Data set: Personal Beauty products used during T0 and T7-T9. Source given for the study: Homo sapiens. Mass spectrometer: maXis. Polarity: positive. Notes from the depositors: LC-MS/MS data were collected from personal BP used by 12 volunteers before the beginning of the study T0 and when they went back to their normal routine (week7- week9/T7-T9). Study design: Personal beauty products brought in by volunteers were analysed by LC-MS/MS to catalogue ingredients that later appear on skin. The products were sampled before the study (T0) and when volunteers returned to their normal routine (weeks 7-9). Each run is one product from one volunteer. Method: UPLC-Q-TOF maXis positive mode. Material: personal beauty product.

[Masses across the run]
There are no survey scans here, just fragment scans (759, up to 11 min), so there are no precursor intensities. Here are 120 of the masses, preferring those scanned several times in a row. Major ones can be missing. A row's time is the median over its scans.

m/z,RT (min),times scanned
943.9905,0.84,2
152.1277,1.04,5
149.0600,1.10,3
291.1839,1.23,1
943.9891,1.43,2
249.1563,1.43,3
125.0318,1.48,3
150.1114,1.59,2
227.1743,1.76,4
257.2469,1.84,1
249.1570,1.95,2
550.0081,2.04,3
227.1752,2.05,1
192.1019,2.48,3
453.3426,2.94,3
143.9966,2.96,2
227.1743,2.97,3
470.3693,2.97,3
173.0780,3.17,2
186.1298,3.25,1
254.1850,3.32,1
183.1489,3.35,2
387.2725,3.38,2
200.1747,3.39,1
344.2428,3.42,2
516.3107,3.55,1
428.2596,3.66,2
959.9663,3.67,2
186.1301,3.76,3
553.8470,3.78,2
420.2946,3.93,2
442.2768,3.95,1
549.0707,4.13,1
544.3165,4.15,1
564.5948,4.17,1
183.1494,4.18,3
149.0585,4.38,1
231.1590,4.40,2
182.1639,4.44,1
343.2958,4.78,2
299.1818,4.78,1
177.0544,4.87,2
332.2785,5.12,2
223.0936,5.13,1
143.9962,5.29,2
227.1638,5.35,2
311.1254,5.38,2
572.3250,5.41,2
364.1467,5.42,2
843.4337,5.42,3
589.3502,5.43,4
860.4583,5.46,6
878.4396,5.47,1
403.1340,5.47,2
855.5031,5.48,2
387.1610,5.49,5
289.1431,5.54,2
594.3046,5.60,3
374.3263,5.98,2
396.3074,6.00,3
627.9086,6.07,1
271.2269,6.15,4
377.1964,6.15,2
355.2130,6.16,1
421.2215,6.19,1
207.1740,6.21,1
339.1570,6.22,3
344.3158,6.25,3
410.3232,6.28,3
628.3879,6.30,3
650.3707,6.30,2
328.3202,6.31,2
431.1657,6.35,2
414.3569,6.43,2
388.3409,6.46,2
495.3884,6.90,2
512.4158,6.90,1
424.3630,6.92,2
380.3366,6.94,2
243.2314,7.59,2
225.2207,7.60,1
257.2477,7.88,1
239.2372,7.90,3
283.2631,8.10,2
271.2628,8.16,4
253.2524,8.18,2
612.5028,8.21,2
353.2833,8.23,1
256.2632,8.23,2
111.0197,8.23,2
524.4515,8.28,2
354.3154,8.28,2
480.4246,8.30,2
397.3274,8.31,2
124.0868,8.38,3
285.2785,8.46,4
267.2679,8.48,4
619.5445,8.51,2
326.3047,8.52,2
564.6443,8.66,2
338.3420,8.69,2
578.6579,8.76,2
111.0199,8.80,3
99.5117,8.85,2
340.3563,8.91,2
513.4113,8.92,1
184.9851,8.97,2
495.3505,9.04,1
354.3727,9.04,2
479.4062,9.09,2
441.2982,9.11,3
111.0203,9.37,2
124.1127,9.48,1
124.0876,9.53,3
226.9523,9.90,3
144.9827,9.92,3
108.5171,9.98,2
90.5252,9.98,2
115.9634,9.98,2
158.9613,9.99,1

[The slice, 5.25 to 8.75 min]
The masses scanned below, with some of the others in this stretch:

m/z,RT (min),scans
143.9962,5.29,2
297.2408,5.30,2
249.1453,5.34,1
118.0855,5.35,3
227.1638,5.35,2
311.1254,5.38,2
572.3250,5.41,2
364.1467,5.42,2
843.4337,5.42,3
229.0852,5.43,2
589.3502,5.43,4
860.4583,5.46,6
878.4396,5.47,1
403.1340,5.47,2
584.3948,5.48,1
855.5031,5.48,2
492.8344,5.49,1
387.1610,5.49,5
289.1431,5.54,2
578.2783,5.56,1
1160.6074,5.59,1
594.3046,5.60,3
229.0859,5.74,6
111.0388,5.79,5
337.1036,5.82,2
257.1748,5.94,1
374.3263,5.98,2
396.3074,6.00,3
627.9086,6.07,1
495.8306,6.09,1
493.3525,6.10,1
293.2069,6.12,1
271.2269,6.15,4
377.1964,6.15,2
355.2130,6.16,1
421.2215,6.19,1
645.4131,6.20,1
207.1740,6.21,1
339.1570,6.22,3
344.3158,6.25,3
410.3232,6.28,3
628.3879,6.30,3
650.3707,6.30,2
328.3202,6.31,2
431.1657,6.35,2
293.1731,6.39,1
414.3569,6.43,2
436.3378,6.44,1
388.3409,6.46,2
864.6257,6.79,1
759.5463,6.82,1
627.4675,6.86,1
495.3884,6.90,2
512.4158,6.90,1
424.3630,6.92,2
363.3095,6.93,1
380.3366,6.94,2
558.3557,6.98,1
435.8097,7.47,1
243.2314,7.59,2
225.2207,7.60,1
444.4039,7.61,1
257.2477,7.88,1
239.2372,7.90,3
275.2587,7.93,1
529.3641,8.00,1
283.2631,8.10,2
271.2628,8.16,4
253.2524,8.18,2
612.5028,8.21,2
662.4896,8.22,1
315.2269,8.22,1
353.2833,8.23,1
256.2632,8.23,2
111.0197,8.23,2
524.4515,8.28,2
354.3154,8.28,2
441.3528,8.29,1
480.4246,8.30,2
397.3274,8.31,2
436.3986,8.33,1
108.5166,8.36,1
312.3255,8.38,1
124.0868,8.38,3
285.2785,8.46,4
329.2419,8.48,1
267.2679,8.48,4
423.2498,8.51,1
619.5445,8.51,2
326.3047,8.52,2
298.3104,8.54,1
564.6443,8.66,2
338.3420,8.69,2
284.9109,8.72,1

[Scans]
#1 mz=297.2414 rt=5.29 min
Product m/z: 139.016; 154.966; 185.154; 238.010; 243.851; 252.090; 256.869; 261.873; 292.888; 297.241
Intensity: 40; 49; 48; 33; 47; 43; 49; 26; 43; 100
Tentative composition C18H33O3+. A better scan would help confirm this. Some main peaks are unassigned, so the spectrum may be mixed.

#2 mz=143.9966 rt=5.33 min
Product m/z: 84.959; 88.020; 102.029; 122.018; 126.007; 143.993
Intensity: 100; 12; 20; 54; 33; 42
Reads as inorganic or metal-containing ion. A better scan would help confirm this.

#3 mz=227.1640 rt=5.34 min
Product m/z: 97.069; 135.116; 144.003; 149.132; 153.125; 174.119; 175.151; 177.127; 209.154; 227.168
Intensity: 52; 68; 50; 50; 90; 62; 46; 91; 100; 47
The ion is C13H23O3+. Some main peaks are unassigned, so the spectrum may be mixed.

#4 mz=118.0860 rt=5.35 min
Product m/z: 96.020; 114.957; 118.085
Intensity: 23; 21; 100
Tentative composition C5H12NO2+. A better scan would help confirm this.

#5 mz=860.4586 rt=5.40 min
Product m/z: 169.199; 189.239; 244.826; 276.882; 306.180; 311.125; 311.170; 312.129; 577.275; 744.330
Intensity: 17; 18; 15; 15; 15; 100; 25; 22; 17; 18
Tentative composition C42H70NO17+. A better scan would help confirm this.
Fragment ions:
  m/z 311.170 C13H27O8+
  m/z 311.125 C19H19O4+

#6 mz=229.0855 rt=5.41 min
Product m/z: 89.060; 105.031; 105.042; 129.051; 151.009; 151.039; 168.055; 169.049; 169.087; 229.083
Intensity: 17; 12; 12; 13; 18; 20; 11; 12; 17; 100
Tentative composition C14H13O3+.

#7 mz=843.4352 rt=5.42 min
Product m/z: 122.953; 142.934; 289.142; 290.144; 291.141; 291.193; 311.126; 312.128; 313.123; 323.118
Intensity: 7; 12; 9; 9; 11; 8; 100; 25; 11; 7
Tentative composition C42H67O17+. This ion alone may not settle the call.
Fragment ions:
  m/z 313.123 C22H17O2+
  m/z 311.126 C19H19O4+
  m/z 291.193 C18H27O3+
  m/z 291.141 C13H23O7+
  m/z 289.142 C17H21O4+

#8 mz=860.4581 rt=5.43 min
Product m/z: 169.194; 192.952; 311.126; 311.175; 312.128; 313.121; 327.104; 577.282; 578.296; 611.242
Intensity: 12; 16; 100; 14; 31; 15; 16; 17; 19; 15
Tentative composition C42H70NO17+. A better scan would help confirm this.
Fragment ions:
  m/z 578.296 C30H44NO10+
  m/z 577.282 C27H45O13+
  m/z 313.121 C22H17O2+
  m/z 311.126 C19H19O4+
  m/z 169.194 C12H25+

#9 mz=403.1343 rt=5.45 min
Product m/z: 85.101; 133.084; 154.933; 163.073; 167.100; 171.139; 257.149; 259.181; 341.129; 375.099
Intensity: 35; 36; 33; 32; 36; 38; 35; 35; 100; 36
Small ions: 85.101 C6H13+. No formula scored well. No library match.

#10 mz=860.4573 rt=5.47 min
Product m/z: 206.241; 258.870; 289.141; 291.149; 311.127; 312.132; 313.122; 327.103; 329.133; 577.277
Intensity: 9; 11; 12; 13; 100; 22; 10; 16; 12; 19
Tentative composition C42H70NO17+. A better scan would help confirm this.
Fragment ions:
  m/z 329.133 C26H17+
  m/z 327.103 C22H15O3+
  m/z 313.122 C22H17O2+
  m/z 311.127 C19H19O4+
  m/z 289.141 C17H21O4+

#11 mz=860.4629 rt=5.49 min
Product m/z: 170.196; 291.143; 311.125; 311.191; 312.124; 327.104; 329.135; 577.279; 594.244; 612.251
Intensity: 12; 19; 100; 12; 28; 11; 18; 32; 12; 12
Tentative composition C42H70NO17+. A better scan would help confirm this.
Fragment ions:
  m/z 612.251 C25H42NO16+
  m/z 594.244 C25H40NO15+
  m/z 329.135 C19H21O5+
  m/z 312.124 C18H18NO4+
  m/z 311.125 C19H19O4+
  m/z 291.143 C13H23O7+

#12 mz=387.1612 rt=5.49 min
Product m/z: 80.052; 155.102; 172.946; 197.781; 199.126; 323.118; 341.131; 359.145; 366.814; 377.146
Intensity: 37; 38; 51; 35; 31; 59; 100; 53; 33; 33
No formula scored well. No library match.

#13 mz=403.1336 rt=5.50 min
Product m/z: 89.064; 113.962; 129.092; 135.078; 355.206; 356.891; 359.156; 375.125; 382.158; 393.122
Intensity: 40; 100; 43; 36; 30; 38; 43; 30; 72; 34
Small ions: 129.092 C7H13O2+. No formula scored well. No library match.

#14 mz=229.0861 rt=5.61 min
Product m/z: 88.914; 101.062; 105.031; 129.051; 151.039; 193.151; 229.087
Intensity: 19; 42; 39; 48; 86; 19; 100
Tentatively oxybenzone, COc1ccc(C(=O)c2ccccc2)c(O)c1 or a related isomer (C14H12O3, [M+H]+).

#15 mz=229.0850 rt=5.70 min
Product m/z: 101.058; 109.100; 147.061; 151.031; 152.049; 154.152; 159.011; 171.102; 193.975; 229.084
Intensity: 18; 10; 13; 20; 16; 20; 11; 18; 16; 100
The ion is C14H13O3+. A better scan would help confirm this. Some main peaks are unassigned, so the spectrum may be mixed.

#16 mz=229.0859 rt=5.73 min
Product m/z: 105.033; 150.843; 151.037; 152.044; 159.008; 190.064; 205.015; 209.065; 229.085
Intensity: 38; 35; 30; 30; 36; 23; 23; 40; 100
C14H13O3+; most likely C14H12O3 as [M+H]+. No structure assigned.

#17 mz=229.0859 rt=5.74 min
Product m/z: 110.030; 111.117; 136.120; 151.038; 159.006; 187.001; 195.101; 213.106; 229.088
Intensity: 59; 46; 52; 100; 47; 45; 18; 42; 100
Tentative composition C14H13O3+. Some main peaks are unassigned, so the spectrum may be mixed.

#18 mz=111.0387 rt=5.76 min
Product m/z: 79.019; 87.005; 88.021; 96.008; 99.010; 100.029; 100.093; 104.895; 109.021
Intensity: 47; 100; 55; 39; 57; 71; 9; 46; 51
No formula scored well. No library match.

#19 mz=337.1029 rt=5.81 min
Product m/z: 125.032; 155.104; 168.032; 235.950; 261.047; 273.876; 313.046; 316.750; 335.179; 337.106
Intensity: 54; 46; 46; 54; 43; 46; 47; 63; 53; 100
Tentative composition C18H18NaO5+. This ion alone may not settle the call. Some main peaks are unassigned, so the spectrum may be mixed.

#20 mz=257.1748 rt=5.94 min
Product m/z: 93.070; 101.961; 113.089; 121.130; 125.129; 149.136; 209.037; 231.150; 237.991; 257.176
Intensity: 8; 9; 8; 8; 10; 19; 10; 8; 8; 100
Small ions: 93.070 C7H9+. No formula scored well. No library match.

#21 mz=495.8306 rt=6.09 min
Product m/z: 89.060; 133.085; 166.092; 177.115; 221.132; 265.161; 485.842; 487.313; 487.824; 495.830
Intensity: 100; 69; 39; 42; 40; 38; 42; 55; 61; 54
Small ions: 89.060 C4H9O2+. Possible markers: 89.060 (polyethylene glycol unit). No formula scored well. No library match.

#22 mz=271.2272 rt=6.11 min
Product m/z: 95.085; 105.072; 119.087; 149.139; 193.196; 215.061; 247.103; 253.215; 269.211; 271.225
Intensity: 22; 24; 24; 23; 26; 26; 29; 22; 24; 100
Tentative composition C16H31O3+.

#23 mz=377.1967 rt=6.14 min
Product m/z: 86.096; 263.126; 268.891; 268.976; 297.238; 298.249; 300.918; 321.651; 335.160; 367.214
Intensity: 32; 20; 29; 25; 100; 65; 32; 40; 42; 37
Losses from the precursor: SO3 to 297.238. Small ions: 86.096 C5H12N+. Possible markers: 86.096 (leucine or isoleucine immonium). No formula scored well. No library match.

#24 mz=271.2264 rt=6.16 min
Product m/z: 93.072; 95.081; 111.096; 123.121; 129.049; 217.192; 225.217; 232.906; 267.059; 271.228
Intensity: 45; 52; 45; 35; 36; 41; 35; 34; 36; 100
The ion is C16H31O3+. A better scan would help confirm this.

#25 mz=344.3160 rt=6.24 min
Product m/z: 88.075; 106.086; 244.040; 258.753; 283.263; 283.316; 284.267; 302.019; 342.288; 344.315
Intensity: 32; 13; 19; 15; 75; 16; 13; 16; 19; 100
C20H42NO3+; most likely C20H41NO3 as [M+H]+. No structure assigned.
Fragment ions:
  m/z 344.315 C20H42NO3+ precursor
  m/z 283.263 C18H35O2+ (loss of C2H7NO)
  m/z 106.086 C4H12NO2+
  m/z 88.075 C4H10NO+
Structure candidates for C20H41NO3 [M+H]+, most likely first:
  N,N-bis(2-hydroxyethyl)hexadecanamide, CCCCCCCCCCCCCCCC(=O)N(CCO)CCO 44%
  something else 56%

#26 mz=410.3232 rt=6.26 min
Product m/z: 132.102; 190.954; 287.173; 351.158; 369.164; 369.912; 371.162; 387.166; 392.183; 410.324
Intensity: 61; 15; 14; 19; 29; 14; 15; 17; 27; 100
Tentative composition C22H45NNaO4+. A better scan would help confirm this. Some main peaks are unassigned, so the spectrum may be mixed.

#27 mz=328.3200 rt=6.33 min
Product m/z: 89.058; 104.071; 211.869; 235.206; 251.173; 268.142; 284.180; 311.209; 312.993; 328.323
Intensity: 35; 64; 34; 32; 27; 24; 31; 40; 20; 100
Small ions: 104.071 C4H10NO2+, 89.058 C4H9O2+. Possible markers: 89.058 (polyethylene glycol unit). No formula scored well. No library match.

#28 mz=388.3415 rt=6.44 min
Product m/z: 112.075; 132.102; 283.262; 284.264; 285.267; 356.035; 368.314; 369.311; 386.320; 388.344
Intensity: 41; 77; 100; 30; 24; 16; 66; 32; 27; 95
Tentative composition C22H46NO4+.

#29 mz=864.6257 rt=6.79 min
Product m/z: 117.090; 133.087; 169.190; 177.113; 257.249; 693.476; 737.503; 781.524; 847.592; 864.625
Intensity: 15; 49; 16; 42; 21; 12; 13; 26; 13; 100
Tentative composition C42H90NO16+.

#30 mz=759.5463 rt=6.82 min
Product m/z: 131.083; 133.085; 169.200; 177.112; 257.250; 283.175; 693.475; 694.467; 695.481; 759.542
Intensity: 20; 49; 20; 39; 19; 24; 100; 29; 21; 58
No formula scored well. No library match.

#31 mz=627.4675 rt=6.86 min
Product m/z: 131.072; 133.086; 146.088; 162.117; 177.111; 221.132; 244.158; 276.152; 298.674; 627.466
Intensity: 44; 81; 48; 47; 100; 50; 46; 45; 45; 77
C32H67O11+; most likely C32H66O11 as [M+H]+. No structure assigned.

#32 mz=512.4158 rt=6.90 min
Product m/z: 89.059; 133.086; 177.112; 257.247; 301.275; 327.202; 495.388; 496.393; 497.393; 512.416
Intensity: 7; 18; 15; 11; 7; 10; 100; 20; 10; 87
Tentatively Dodecylheptaglycol, CCCCCCCCCCCCOCCOCCOCCOCCOCCOCCOCCO or a related isomer (C26H54O8, [M+NH4]+). Class: Organooxygen compounds.
Fragment ions:
  m/z 512.416 C26H58NO8+ precursor
  m/z 495.388 C26H55O8+ (loss of NH3)
  m/z 327.202 C14H31O8+
  m/z 257.247 C16H33O2+
  m/z 177.112 C8H17O4+
  m/z 133.086 C6H13O3+
  m/z 89.059 C4H9O2+
Structure candidates for C26H54O8 [M+NH4]+, most likely first:
  Dodecylheptaglycol, CCCCCCCCCCCCOCCOCCOCCOCCOCCOCCOCCO 39%
  something else 61%

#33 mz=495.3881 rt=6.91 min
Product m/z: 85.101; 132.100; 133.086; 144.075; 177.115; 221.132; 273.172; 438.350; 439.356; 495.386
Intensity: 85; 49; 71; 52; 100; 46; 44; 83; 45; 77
Elutes with scan 32, and together they fit one molecule, C26H54O8, as [M+NH4]+ there and [M+H]+ here. The ion is then C26H55O8+.

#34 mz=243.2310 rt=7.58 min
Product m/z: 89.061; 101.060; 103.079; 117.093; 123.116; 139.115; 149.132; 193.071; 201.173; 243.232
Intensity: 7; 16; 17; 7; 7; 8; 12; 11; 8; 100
Tentative composition C15H31O2+.

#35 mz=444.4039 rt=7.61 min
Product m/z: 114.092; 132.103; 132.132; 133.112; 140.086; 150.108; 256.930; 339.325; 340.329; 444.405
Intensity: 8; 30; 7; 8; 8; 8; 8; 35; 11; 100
Tentative composition C26H54NO4+.

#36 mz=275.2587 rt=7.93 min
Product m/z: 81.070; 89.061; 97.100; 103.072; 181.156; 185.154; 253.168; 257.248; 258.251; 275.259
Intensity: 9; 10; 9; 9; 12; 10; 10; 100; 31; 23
Tentative composition C16H35O3+.
Fragment ions:
  m/z 275.259 C16H35O3+ precursor
  m/z 257.248 C16H33O2+ (loss of H2O)
  m/z 97.100 C7H13+
  m/z 81.070 C6H9+

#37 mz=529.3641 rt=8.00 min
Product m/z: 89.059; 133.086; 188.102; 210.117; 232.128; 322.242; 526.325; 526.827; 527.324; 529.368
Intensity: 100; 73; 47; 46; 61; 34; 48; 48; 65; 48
Small ions: 89.059 C4H9O2+. Possible markers: 89.059 (polyethylene glycol unit). No formula scored well. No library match.

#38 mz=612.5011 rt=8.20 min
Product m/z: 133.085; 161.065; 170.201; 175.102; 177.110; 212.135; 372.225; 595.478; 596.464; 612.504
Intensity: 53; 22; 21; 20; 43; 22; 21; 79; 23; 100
Tentative composition C32H70NO9+. A better scan would help confirm this. Some main peaks are unassigned, so the spectrum may be mixed.

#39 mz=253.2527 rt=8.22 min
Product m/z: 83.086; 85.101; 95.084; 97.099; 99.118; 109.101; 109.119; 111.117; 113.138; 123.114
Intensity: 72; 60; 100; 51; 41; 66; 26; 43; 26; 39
Tentative composition C17H33O+.

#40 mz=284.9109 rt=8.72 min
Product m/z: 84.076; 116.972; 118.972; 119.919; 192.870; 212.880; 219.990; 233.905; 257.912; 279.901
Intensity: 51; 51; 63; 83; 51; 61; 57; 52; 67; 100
No formula scored well. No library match.

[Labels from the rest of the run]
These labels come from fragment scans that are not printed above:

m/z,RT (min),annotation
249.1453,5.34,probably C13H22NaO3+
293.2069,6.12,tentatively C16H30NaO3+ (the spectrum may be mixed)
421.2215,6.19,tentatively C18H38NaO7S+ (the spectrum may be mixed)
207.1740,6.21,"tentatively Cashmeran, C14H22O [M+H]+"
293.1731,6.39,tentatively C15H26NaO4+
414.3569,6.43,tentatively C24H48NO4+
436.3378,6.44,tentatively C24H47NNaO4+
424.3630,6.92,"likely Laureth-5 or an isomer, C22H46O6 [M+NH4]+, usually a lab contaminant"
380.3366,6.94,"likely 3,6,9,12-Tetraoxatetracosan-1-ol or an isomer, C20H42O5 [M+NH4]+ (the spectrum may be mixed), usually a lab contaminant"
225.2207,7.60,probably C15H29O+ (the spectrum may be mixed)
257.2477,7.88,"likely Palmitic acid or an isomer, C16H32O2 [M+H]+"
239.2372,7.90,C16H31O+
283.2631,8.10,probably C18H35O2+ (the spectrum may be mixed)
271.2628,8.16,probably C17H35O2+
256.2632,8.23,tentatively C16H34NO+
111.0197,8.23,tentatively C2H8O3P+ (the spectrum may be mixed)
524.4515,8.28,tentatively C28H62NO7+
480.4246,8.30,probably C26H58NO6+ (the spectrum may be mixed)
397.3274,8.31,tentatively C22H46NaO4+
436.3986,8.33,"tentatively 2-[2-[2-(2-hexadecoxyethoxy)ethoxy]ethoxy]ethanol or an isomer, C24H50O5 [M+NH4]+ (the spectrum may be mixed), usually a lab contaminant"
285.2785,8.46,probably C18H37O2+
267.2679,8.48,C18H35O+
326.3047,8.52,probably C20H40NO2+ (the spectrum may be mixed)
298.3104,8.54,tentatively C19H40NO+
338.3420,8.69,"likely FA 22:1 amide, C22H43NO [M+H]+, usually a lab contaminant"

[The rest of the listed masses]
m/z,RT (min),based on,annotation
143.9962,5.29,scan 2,probably an inorganic or metal-containing ion
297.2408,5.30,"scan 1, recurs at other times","tentatively C18H33O3+ (the spectrum may be mixed) (perhaps background, or a peak's tail)"
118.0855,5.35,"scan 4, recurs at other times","tentatively C5H12NO2+ (perhaps background, or a peak's tail)"
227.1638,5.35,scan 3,probably C13H23O3+ (the spectrum may be mixed)
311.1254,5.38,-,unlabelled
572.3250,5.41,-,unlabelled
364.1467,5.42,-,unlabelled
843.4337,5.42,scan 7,tentatively C42H67O17+
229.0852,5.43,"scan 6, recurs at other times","tentatively C14H13O3+ (perhaps background, or a peak's tail)"
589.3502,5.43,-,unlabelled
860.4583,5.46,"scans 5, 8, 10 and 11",tentatively C42H70NO17+
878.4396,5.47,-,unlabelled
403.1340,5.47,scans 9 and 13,unlabelled
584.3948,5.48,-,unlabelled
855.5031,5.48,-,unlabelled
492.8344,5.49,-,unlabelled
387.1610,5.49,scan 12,unlabelled
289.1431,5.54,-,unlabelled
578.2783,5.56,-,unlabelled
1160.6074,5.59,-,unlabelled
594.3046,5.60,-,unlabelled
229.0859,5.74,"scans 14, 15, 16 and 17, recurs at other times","tentatively oxybenzone or an isomer, C14H12O3 [M+H]+ (perhaps background, or a peak's tail)"
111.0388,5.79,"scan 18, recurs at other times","unlabelled (perhaps background, or a peak's tail)"
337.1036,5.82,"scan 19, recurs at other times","tentatively C18H18NaO5+ (the spectrum may be mixed) (perhaps background, or a peak's tail)"
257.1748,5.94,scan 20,unlabelled
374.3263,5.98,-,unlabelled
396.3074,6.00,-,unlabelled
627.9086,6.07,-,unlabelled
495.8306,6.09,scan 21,unlabelled
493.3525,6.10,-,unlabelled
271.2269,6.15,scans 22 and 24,tentatively C16H31O3+
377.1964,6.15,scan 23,unlabelled
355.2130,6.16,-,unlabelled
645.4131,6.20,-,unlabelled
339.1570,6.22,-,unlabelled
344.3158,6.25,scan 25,probably C20H41NO3 [M+H]+
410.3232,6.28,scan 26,tentatively C22H45NNaO4+ (the spectrum may be mixed)
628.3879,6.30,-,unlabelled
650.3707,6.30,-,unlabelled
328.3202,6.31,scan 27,unlabelled
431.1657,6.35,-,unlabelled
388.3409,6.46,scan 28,tentatively C22H46NO4+
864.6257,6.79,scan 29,tentatively C42H90NO16+
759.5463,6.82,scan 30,unlabelled
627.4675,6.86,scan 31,probably C32H66O11 [M+H]+
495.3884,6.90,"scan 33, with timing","probably [M+H]+ of the molecule that gives 512.4158 (tentatively Dodecylheptaglycol or an isomer), usually a lab contaminant"
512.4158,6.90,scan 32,"tentatively Dodecylheptaglycol or an isomer, C26H54O8 [M+NH4]+, usually a lab contaminant"
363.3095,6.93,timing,"probably [M+H]+ of the molecule that gives 380.3366 (likely 3,6,9,12-Tetraoxatetracosan-1-ol or an isomer), usually a lab contaminant"
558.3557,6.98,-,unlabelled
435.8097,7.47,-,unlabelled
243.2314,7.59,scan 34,tentatively C15H31O2+
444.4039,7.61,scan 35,tentatively C26H54NO4+
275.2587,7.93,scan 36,tentatively C16H35O3+
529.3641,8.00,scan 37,unlabelled
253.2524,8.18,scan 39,tentatively C17H33O+
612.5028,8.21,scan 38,tentatively C32H70NO9+ (the spectrum may be mixed)
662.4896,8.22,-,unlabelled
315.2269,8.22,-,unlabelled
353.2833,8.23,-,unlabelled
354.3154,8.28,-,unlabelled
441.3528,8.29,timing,"probably [M+Na]+ of the molecule that gives 436.3986 (C24H50O5), usually a lab contaminant"
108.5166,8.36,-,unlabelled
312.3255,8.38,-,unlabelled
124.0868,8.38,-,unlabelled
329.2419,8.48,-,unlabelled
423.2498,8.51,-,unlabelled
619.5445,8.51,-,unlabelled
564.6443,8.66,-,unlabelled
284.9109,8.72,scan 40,unlabelled

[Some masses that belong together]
- At 6.90 min, 2 masses probably come from one molecule, tentatively Dodecylheptaglycol or an isomer (C26H54O8), usually a lab contaminant: 512.4158 [M+NH4]+ and 495.3884 [M+H]+.
- At 6.94 min, 2 masses probably come from one molecule, likely 3,6,9,12-Tetraoxatetracosan-1-ol or an isomer (C20H42O5), usually a lab contaminant: 380.3366 [M+NH4]+ and 363.3095 [M+H]+.
- At 8.33 min, 2 masses probably come from one molecule, tentatively 2-[2-[2-(2-hexadecoxyethoxy)ethoxy]ethoxy]ethanol or an isomer (C24H50O5), usually a lab contaminant: 436.3986 [M+NH4]+ and 441.3528 [M+Na]+.